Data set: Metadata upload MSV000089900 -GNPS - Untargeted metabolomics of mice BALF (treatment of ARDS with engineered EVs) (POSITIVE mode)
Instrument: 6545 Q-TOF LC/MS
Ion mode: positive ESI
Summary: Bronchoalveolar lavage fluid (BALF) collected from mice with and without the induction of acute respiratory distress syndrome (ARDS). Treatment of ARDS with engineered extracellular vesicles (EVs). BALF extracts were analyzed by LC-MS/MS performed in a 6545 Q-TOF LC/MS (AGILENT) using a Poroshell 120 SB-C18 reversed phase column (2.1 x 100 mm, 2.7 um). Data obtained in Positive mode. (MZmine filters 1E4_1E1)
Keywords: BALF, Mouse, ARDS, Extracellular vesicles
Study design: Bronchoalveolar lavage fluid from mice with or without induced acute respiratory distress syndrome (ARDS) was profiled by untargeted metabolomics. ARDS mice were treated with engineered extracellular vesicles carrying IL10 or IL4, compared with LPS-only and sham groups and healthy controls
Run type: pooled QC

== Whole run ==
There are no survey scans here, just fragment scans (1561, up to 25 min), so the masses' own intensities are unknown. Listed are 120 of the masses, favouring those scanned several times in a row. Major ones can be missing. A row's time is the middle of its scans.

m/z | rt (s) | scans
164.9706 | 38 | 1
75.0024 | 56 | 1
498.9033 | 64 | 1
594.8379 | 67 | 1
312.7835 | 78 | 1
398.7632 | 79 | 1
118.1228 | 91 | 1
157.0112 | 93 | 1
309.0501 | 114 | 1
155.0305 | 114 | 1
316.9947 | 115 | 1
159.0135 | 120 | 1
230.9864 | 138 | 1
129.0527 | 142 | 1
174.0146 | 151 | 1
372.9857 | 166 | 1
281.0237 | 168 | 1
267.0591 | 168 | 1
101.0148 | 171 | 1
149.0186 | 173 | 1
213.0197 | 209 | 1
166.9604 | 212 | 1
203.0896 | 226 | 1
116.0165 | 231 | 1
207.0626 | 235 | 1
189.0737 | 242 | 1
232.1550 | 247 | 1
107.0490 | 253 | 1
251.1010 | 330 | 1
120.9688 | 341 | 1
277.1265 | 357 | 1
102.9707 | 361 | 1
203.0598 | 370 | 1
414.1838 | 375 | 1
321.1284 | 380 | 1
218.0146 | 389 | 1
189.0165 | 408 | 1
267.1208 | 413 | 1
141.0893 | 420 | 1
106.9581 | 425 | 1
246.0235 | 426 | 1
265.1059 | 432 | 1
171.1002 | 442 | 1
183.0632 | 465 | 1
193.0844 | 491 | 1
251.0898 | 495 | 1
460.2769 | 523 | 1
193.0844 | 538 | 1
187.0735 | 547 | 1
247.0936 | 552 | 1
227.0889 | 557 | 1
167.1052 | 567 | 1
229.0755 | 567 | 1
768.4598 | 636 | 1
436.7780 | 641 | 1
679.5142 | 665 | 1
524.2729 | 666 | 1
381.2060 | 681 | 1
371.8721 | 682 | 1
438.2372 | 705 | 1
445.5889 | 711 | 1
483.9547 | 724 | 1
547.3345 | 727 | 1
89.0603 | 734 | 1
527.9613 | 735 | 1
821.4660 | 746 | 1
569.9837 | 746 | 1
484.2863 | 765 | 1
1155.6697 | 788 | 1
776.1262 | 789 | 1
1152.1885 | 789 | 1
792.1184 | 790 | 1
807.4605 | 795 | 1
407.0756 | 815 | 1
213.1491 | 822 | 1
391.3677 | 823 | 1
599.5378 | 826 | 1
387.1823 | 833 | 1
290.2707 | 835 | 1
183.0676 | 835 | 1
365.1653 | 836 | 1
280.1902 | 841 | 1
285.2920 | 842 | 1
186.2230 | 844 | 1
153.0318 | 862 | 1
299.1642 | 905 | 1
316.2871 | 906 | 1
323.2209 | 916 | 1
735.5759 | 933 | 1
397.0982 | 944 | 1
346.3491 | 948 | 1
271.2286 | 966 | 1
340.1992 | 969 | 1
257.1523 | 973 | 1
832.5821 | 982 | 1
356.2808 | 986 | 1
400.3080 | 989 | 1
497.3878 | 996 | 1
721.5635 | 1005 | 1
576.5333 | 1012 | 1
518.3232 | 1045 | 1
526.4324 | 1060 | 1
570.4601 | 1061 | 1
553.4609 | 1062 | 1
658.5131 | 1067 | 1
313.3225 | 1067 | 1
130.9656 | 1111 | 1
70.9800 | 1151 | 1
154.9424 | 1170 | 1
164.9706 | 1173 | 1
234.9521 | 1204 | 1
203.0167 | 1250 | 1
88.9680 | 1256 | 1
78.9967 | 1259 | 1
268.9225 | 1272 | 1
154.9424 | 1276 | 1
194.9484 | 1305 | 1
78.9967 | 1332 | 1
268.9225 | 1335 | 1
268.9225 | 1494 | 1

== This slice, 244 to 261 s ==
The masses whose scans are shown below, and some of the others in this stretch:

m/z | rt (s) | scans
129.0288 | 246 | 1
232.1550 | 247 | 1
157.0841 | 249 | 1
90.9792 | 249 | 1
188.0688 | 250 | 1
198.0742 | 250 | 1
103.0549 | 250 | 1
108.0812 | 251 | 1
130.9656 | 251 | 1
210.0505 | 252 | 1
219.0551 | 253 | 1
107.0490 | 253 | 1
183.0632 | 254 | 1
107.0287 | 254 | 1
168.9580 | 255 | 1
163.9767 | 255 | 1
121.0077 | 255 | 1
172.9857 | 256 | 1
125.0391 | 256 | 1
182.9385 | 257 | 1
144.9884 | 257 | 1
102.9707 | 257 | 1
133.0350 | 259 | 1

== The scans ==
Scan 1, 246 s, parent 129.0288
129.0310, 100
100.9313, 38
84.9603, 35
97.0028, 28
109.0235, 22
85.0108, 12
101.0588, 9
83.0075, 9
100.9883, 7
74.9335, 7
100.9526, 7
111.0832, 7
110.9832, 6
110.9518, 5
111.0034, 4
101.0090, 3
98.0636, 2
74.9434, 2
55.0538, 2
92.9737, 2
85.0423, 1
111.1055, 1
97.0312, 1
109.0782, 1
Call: Reads as inorganic or metal-containing ion. A better scan would help confirm this.

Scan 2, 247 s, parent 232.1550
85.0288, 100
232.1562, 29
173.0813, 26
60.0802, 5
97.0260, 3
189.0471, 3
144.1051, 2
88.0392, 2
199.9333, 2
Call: Fragments are those of a acylcarnitine. Mass fits CAR 4:0, C11H21NO4, as [M+H]+.
Peak assignments: 60.0802 = C3H10N+ (C8H12O4 lost); 85.0288 = C4H5O2+ (C7H17NO2 lost); 173.0813 = C8H13O4+ (C3H9N lost); 232.1562 = precursor

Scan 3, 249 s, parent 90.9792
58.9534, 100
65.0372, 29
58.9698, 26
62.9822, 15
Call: Reads as inorganic or metal-containing ion. A better scan would help confirm this.

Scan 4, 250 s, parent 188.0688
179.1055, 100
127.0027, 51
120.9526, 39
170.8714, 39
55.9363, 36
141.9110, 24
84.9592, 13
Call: Ion formula probably C9H11NNaO2+. Another ion of the same compound would help confirm this. Some main peaks are unassigned, so the spectrum may be mixed.

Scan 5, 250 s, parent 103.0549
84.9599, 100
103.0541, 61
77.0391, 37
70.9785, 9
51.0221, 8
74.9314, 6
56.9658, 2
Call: The ion is C8H7+. May be an in-source fragment. Some main peaks are unassigned, so the spectrum may be mixed.

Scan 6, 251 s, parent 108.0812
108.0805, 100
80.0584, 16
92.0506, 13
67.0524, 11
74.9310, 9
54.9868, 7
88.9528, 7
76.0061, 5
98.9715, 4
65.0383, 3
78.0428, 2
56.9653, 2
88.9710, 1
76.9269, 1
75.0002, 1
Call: The ion is C7H10N+.

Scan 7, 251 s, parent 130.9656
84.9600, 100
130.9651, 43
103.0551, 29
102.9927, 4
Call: Losses from the precursor: CH2O2 to 84.9600. Formula: undetermined. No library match.

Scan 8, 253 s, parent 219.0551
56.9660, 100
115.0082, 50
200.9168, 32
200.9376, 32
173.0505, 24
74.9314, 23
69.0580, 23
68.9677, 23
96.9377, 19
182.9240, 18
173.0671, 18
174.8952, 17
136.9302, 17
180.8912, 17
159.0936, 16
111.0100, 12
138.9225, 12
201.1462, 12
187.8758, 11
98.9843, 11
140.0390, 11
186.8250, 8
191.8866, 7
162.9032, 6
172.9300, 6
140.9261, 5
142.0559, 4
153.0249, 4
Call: Likely calcium adduct ion: CaC7H15O5+. A better scan would help confirm this.

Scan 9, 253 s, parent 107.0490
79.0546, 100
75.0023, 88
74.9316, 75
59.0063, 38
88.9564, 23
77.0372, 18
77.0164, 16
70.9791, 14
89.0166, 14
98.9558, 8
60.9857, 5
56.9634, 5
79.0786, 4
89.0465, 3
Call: Ion formula probably C7H7O+. Some main peaks are unassigned, so the spectrum may be mixed.

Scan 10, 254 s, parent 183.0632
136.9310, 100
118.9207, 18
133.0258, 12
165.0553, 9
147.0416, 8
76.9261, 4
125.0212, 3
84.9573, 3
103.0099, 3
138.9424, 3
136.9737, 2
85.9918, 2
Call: Reads as inorganic or metal-containing ion.

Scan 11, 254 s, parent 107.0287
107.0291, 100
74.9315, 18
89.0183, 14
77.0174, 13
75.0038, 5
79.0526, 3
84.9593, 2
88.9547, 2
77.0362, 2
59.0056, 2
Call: Losses from the precursor: H2O to 89.0183, CH2O to 77.0174. Formula: undetermined. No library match.

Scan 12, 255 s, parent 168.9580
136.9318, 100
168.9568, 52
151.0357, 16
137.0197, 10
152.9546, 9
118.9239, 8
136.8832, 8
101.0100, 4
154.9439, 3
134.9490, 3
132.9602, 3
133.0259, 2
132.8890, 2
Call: Reads as inorganic or metal-containing ion.

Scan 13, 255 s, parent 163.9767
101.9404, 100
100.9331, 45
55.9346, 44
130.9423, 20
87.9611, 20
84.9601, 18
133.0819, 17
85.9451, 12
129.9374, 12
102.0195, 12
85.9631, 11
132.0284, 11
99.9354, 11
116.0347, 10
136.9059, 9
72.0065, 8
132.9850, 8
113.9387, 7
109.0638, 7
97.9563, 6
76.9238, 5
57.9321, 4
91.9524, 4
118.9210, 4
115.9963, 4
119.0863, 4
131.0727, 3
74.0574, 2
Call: Reads as inorganic or metal-containing ion.

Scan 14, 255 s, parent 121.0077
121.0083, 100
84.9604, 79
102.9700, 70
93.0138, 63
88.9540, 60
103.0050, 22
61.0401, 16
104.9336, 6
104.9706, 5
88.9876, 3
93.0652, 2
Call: Reads as inorganic or metal-containing ion.

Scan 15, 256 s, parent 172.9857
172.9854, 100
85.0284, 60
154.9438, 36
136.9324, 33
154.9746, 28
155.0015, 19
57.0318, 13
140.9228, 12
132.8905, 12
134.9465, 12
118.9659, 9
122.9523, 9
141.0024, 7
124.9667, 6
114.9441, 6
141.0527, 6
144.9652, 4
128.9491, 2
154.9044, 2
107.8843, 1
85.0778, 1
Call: Reads as inorganic or metal-containing ion. A better scan would help confirm this.

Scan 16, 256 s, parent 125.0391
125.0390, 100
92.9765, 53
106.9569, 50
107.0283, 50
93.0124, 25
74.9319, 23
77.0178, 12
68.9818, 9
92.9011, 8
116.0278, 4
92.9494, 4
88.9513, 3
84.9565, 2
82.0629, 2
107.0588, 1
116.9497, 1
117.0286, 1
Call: Likely aluminium adduct ion: AlC2H10O4+.

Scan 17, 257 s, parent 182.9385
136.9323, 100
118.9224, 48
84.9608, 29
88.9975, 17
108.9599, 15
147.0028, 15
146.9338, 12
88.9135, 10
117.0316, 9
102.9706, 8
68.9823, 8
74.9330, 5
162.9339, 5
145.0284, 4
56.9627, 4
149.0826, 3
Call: Reads as inorganic or metal-containing ion.

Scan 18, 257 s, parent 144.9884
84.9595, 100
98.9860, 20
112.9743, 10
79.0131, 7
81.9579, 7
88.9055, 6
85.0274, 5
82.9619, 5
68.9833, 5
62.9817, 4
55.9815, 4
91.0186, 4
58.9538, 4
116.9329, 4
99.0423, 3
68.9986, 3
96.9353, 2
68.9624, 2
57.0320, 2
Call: Reads as inorganic or metal-containing ion.

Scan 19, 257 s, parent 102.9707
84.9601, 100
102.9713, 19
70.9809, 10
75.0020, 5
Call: Reads as inorganic or metal-containing ion.

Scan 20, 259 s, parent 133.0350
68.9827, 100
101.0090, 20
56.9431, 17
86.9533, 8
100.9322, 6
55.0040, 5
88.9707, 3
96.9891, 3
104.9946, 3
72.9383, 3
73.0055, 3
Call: Likely magnesium adduct ion: MgC3H9O4+.

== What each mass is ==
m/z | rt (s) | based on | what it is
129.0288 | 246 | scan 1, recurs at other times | probably an inorganic or metal-containing ion (perhaps background, or a peak's tail)
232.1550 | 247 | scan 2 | CAR 4:0, C11H21NO4 [M+H]+
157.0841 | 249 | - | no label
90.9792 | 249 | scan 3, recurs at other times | probably an inorganic or metal-containing ion (perhaps background, or a peak's tail)
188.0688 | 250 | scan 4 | tentatively C9H11NNaO2+ (the spectrum may be mixed)
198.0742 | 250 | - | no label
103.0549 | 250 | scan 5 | probably C8H7+ (the spectrum may be mixed)
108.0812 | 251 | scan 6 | probably C7H10N+
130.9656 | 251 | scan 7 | no label
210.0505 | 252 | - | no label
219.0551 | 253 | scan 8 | probably a calcium adduct ion
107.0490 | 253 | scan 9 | tentatively C7H7O+ (the spectrum may be mixed)
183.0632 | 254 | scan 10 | probably an inorganic or metal-containing ion
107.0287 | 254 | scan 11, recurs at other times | no label (perhaps background, or a peak's tail)
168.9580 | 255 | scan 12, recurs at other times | probably an inorganic or metal-containing ion (perhaps background, or a peak's tail)
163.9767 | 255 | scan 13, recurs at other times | probably an inorganic or metal-containing ion (perhaps background, or a peak's tail)
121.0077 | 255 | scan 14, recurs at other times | probably an inorganic or metal-containing ion (perhaps background, or a peak's tail)
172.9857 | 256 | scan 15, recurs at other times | probably an inorganic or metal-containing ion (perhaps background, or a peak's tail)
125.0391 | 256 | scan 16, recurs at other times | probably an aluminium adduct ion (perhaps background, or a peak's tail)
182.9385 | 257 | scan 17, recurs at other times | probably an inorganic or metal-containing ion (perhaps background, or a peak's tail)
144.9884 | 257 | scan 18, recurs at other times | probably an inorganic or metal-containing ion (perhaps background, or a peak's tail)
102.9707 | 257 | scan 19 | probably an inorganic or metal-containing ion
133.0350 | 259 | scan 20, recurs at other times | probably a magnesium adduct ion (perhaps background, or a peak's tail)